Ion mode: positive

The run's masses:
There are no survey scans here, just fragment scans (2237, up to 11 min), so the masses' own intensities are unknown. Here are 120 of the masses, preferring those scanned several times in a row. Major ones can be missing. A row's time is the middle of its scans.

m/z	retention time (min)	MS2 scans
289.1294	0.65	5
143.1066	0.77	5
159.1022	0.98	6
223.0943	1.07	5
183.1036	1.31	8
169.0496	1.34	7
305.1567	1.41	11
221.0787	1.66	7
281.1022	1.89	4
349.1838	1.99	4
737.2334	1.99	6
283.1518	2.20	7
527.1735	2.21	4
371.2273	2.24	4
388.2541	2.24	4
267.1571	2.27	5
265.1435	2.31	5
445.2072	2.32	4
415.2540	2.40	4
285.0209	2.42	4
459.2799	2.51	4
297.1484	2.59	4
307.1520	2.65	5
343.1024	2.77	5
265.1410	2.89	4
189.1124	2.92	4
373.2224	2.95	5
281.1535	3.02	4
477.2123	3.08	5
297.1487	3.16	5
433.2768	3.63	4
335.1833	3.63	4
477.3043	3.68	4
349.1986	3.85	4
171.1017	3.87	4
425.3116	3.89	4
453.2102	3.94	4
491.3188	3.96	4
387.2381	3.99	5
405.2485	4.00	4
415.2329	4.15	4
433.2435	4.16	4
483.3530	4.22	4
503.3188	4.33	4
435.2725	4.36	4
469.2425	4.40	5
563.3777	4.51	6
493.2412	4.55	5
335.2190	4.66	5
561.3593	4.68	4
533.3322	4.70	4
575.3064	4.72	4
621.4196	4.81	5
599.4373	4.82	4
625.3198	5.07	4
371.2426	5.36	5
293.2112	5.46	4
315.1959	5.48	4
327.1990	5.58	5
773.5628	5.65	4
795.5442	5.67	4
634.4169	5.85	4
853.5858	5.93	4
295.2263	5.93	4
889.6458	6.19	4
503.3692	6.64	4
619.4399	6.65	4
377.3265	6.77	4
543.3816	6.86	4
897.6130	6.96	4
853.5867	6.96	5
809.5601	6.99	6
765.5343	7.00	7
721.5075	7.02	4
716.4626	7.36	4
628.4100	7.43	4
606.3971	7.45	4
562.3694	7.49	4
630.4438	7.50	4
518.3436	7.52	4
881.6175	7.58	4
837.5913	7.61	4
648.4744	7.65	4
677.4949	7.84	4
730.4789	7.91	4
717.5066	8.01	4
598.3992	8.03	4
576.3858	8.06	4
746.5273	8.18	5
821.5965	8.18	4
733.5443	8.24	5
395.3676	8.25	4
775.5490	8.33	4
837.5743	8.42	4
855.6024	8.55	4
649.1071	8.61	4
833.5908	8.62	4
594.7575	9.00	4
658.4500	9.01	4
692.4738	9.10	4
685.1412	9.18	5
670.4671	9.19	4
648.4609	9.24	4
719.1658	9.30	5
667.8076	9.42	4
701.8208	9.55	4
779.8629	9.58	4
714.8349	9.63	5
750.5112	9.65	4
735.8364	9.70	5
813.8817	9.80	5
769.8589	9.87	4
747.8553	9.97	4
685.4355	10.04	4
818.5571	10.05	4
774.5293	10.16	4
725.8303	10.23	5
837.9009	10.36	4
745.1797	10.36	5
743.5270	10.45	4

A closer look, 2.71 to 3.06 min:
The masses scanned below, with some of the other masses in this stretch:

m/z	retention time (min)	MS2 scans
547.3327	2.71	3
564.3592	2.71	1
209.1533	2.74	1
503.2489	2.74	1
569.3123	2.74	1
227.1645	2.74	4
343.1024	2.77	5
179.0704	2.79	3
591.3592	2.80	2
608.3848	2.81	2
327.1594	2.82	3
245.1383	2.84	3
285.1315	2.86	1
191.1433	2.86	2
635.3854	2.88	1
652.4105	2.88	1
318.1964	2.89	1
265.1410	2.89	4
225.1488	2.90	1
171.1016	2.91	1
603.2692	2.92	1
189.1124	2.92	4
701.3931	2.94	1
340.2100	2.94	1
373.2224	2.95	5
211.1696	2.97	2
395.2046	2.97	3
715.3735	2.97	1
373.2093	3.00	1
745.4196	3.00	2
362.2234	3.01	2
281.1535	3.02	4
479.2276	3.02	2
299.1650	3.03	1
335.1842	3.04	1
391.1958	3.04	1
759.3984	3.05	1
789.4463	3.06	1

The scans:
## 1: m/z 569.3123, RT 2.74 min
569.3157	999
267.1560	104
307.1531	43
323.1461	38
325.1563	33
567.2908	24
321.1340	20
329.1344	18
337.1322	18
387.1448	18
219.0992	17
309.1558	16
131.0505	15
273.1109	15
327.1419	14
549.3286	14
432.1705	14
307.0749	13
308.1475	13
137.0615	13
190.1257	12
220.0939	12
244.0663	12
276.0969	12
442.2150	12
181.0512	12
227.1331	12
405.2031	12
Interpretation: Tentative composition C24H50NaO13+. Another ion of the same compound would help confirm this.

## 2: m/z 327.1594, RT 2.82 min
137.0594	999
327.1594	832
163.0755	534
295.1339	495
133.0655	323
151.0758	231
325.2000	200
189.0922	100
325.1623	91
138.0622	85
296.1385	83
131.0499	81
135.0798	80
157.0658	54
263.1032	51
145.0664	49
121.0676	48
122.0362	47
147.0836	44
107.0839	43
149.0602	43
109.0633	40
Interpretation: The ion is C20H23O4+. This scan alone may not settle the call.
Peak assignments:
131.0499: C9H7O+
133.0655: C9H9O+
135.0798: C9H11O+
137.0594: C8H9O2+
149.0602: C9H9O2+
151.0758: C9H11O2+
163.0755: C10H11O2+
327.1594: C20H23O4+ (precursor)
Possible structures for C20H26O6 [M+H-2H2O]+ (probability):
Secoisolariciresinol, COc1cc(CC(CO)C(CO)Cc2ccc(O)c(OC)c2)ccc1O (0.24)
something else (0.76)

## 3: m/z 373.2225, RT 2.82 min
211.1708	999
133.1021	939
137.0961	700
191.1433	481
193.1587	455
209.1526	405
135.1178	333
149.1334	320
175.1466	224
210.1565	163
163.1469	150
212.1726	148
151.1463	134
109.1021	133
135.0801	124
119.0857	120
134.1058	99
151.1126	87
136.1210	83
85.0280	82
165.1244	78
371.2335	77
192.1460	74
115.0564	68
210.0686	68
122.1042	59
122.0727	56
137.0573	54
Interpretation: The ion is C19H33O7+. This scan alone may not settle the call.

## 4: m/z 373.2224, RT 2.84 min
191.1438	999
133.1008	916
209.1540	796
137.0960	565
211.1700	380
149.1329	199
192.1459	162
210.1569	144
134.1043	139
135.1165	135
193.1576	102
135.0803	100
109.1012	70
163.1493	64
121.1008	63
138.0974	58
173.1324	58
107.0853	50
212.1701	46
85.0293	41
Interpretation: C19H33O7+; most likely C19H32O7 as [M+H]+. No structure assigned.
Peak assignments:
107.0853: C8H11+
109.1012: C8H13+
121.1008: C9H13+
133.1008: C10H13+
135.0803: C9H11O+
135.1165: C10H15+
137.0960: C9H13O+
149.1329: C11H17+
173.1324: C13H17+
193.1576: C13H21O+
209.1540: C13H21O2+

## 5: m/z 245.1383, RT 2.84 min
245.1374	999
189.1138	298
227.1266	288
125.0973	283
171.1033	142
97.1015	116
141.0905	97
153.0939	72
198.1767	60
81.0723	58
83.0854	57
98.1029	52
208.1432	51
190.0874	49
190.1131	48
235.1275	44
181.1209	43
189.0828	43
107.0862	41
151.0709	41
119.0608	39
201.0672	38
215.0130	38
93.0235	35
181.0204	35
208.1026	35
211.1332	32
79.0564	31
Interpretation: The ion is C12H21O5+.

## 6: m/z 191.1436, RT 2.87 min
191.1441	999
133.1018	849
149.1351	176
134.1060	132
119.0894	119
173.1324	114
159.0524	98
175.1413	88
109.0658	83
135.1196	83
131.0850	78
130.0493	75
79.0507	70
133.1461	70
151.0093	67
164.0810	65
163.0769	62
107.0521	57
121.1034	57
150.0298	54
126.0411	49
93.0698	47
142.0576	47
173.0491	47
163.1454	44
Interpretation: Tentative composition C13H19O+.
Peak assignments:
93.0698: C7H9+
131.0850: C10H11+
133.1018: C10H13+
173.1324: C13H17+
191.1441: C13H19O+ (precursor)
Possible structures for C13H18O [M+H]+ (probability):
6-cyclohex-3-en-1-yl-5-methylhexa-3,5-dien-2-one, CC(=O)C=CC(C)=CC1CC=CCC1 (0.11)
4-[(4R)-4-prop-1-en-2-ylcyclohexen-1-yl]but-3-en-2-one, C=C(C)C1CC=C(C=CC(C)=O)CC1 (0.05)
4-(2,3,4-trimethylcyclohexa-1,3-dien-1-yl)but-3-en-2-one, CC(=O)C=CC1=C(C)C(C)=C(C)CC1 (0.03)
4-(2,6,6-Trimethylcyclohexa-1,3-dienyl)but-3-en-2-one, CC(=O)C=CC1=C(C)C=CCC1(C)C (0.03)
something else (0.78)

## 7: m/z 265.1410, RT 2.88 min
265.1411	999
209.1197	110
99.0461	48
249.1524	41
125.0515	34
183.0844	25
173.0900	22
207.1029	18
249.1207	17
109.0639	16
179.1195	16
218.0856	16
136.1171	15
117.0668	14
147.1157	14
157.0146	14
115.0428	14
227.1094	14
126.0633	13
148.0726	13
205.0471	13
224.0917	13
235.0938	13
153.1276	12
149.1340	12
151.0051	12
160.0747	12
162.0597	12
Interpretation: Tentative composition C13H22NaO4+. This scan alone may not settle the call.

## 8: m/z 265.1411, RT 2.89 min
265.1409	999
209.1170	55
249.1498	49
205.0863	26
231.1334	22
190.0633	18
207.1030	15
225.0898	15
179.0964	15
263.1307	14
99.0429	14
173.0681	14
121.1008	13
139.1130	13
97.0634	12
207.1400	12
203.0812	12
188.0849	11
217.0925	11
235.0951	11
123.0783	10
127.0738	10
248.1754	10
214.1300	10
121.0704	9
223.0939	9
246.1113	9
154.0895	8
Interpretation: Tentative composition C13H22NaO4+. This scan alone may not settle the call.

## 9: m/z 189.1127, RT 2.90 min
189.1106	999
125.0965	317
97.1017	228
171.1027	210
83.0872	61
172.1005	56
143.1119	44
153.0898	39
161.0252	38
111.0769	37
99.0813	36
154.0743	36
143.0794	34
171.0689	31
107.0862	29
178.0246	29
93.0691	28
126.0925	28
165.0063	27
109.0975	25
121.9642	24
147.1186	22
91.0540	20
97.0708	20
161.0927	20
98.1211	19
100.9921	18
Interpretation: [M+H]+ of C9H16O4; best candidate, uncertain: Azelaic acid, O=C(O)CCCCCCCC(=O)O. Likely class: Fatty Acyls. This scan alone may not settle the call.
Peak assignments:
91.0540: C7H7+
93.0691: C7H9+
97.1017: C7H13+
99.0813: C6H11O+
107.0862: C8H11+
125.0965: C8H13O+
153.0898: C9H13O2+
189.1106: C9H17O4+ (precursor)
Possible structures for C9H16O4 [M+H]+ (probability):
Azelaic acid, O=C(O)CCCCCCCC(=O)O (0.64)
something else (0.36)

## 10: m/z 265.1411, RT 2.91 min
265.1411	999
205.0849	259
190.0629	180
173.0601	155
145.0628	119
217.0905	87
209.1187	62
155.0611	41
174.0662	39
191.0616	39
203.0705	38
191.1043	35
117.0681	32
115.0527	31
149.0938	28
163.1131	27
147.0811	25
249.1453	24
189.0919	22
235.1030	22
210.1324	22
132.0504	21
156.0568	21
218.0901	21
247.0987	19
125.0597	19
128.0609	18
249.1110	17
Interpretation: Tentative composition C13H22NaO4+. This scan alone may not settle the call.

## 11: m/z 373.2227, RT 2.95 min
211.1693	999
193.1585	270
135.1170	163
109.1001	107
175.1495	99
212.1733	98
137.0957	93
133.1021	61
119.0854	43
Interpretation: Tentatively CC1=C(CCC(C)OC2OC(CO)C(O)C(O)C2O)C(C)(C)CC(=O)C1 or a related isomer (C19H32O7, [M+H]+).
Peak assignments:
109.1001: C8H13+
119.0854: C9H11+
135.1170: C10H15+
137.0957: C9H13O+
193.1585: C13H21O+
211.1693: C13H23O2+

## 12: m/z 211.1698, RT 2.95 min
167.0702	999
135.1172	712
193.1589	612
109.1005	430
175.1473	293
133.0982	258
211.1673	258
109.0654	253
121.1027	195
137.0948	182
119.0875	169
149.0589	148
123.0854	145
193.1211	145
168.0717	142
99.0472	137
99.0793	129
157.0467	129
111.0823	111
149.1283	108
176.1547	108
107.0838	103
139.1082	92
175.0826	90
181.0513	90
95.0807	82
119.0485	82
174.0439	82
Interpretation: The ion is C13H23O2+. May be an in-source fragment.

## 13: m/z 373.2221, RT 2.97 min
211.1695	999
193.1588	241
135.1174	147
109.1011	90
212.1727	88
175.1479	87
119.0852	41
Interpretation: Tentatively CC1=C(CCC(C)OC2OC(CO)C(O)C(O)C2O)C(C)(C)CC(=O)C1 or a related isomer (C19H32O7, [M+H]+).
Peak assignments:
109.1011: C8H13+
119.0852: C9H11+
135.1174: C10H15+
175.1479: C13H19+
193.1588: C13H21O+
211.1695: C13H23O2+

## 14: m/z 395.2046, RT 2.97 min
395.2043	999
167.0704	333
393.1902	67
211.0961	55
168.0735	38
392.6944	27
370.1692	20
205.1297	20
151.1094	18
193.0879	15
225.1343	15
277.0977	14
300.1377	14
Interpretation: Elutes with scan 11, and the two masses fit one molecule, C19H32O7, as [M+H]+ there and [M+Na]+ here. That would make the ion C19H32NaO7+.
Peak assignments:
151.1094: C8H16NaO+
167.0704: C9H11O3+
211.0961: C11H15O4+
395.2043: C19H32NaO7+ (precursor)

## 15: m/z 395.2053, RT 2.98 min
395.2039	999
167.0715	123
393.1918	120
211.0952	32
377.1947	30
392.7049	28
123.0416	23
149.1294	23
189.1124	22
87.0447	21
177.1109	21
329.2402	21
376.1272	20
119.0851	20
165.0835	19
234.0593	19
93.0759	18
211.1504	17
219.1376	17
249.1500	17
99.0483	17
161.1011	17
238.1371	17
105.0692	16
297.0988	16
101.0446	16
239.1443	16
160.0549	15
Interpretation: Comes out with scan 11, and together they fit one molecule, C19H32O7, as [M+H]+ there and [M+Na]+ here. The ion is then C19H32NaO7+.

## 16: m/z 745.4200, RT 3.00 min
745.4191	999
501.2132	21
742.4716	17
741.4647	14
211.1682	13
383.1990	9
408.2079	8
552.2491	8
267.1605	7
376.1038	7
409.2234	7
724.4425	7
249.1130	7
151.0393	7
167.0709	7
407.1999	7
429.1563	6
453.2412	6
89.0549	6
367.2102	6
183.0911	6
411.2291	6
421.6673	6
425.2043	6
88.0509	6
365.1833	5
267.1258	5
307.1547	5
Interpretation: Tentative composition C32H66NaO17+. This scan alone may not settle the call.

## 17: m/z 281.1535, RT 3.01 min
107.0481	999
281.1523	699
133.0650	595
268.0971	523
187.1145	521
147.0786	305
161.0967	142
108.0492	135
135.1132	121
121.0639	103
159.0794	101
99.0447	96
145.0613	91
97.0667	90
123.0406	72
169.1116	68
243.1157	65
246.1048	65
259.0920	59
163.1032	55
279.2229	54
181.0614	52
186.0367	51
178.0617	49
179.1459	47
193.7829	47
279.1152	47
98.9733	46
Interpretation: Tentative composition C19H21O2+. This scan alone may not settle the call.
Peak assignments:
99.0447: C5H7O2+
107.0481: C7H7O+
121.0639: C8H9O+
133.0650: C9H9O+
159.0794: C11H11O+
161.0967: C11H13O+
281.1523: C19H21O2+ (precursor)

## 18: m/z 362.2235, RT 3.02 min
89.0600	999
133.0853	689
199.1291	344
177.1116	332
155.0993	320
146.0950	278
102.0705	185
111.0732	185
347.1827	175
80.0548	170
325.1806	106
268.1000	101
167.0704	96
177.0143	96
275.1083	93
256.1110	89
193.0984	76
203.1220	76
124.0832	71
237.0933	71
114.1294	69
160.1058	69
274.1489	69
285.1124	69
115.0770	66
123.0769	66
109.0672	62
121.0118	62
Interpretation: By mass alone: 89.0600 C4H9O2+. Possible markers: 89.0600 (polyethylene glycol unit).

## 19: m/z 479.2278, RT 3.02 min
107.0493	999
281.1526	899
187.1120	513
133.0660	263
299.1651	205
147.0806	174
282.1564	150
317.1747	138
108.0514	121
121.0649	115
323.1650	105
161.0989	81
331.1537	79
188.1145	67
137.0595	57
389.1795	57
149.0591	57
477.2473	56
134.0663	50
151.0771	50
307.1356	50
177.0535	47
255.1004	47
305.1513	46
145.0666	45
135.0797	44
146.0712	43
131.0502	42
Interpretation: Tentatively OCC1OC(OC(CCc2ccc(O)cc2)CC(O)CCc2ccc(O)cc2)C(O)C(O)C1O or a related isomer (C25H34O9, [M+H]+).
Peak assignments:
107.0493: C7H7O+
121.0649: C8H9O+
135.0797: C9H11O+
137.0595: C8H9O2+
147.0806: C10H11O+
149.0591: C9H9O2+
177.0535: C10H9O3+
187.1120: C13H15O+
255.1004: C16H15O3+
281.1526: C19H21O2+
317.1747: C19H25O4+
331.1537: C19H23O5+
389.1795: C18H29O9+
Possible structures for C25H34O9 [M+H]+ (probability):
OCC1OC(OC(CCc2ccc(O)cc2)CC(O)CCc2ccc(O)cc2)C(O)C(O)C1O (0.32)
OCC1OC(OC(CCc2ccc(O)cc2)C(O)CCCc2ccc(O)cc2)C(O)C(O)C1O (0.04)
something else (0.64)

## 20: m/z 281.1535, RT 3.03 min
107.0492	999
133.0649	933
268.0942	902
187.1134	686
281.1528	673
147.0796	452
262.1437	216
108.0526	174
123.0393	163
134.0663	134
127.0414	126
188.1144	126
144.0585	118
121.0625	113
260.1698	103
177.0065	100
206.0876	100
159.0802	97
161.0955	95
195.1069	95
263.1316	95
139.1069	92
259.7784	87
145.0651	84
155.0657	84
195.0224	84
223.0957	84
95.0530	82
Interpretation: Tentative composition C19H21O2+.

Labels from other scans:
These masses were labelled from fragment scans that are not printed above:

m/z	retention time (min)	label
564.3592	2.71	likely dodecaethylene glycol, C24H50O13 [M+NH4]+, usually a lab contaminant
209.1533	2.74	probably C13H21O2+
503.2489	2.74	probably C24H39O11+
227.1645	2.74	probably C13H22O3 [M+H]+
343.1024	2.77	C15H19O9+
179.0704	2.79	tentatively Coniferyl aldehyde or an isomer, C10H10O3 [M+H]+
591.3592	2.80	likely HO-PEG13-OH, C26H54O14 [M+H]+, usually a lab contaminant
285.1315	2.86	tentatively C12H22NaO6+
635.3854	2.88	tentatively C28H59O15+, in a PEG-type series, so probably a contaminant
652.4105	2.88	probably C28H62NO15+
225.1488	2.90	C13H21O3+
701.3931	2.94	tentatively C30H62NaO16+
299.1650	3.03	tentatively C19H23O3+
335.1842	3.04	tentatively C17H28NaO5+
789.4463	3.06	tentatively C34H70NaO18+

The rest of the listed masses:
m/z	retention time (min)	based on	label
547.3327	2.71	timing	probably [M+H]+ of the molecule that gives 564.3592 (likely dodecaethylene glycol), usually a lab contaminant
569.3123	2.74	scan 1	tentatively C24H50NaO13+
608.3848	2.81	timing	probably [M+NH4]+ of the molecule that gives 591.3592 (likely HO-PEG13-OH), usually a lab contaminant
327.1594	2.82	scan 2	probably C20H23O4+
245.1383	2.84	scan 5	probably C12H21O5+
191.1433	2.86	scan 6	tentatively C13H19O+
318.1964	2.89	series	likely an ethoxylated polymer, one of a series with steps of C2H4O
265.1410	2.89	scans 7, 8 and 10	tentatively C13H22NaO4+
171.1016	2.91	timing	probably [M+H-H2O]+ of the molecule that gives 189.1124 (tentatively Azelaic acid)
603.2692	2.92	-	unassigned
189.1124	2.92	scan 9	tentatively Azelaic acid, C9H16O4 [M+H]+
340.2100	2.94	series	likely an ethoxylated polymer, one of a series with steps of C2H4O
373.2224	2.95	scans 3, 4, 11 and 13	tentatively CC1=C(CCC(C)OC2OC(CO)C(O)C(O)C2O)C(C)(C)CC(=O)C1 or an isomer, C19H32O7 [M+H]+
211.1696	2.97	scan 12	probably C13H23O2+
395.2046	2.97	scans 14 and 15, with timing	probably [M+Na]+ of the molecule that gives 373.2224 (C19H32O7)
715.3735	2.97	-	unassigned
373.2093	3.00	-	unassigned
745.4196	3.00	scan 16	tentatively C32H66NaO17+
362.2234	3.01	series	likely an ethoxylated polymer, one of a series with steps of C2H4O
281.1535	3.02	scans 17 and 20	tentatively C19H21O2+
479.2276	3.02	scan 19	tentatively OCC1OC(OC(CCc2ccc(O)cc2)CC(O)CCc2ccc(O)cc2)C(O)C(O)C1O or an isomer, C25H34O9 [M+H]+
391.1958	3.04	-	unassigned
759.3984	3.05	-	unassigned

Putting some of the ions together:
- At 2.71 min, 2 masses probably come from one molecule, likely dodecaethylene glycol (C24H50O13), usually a lab contaminant: 564.3592 [M+NH4]+ and 547.3327 [M+H]+.
- At 2.80 min, 2 masses probably come from one molecule, likely HO-PEG13-OH (C26H54O14), usually a lab contaminant: 591.3592 [M+H]+ and 608.3848 [M+NH4]+.
- At 2.92 min, 2 masses probably come from one molecule, tentatively Azelaic acid (C9H16O4): 189.1124 [M+H]+ and 171.1016 [M+H-H2O]+.
- At 2.95 min, 2 masses probably come from one molecule, tentatively CC1=C(CCC(C)OC2OC(CO)C(O)C(O)C2O)C(C)(C)CC(=O)C1 or an isomer (C19H32O7): 373.2224 [M+H]+ and 395.2046 [M+Na]+.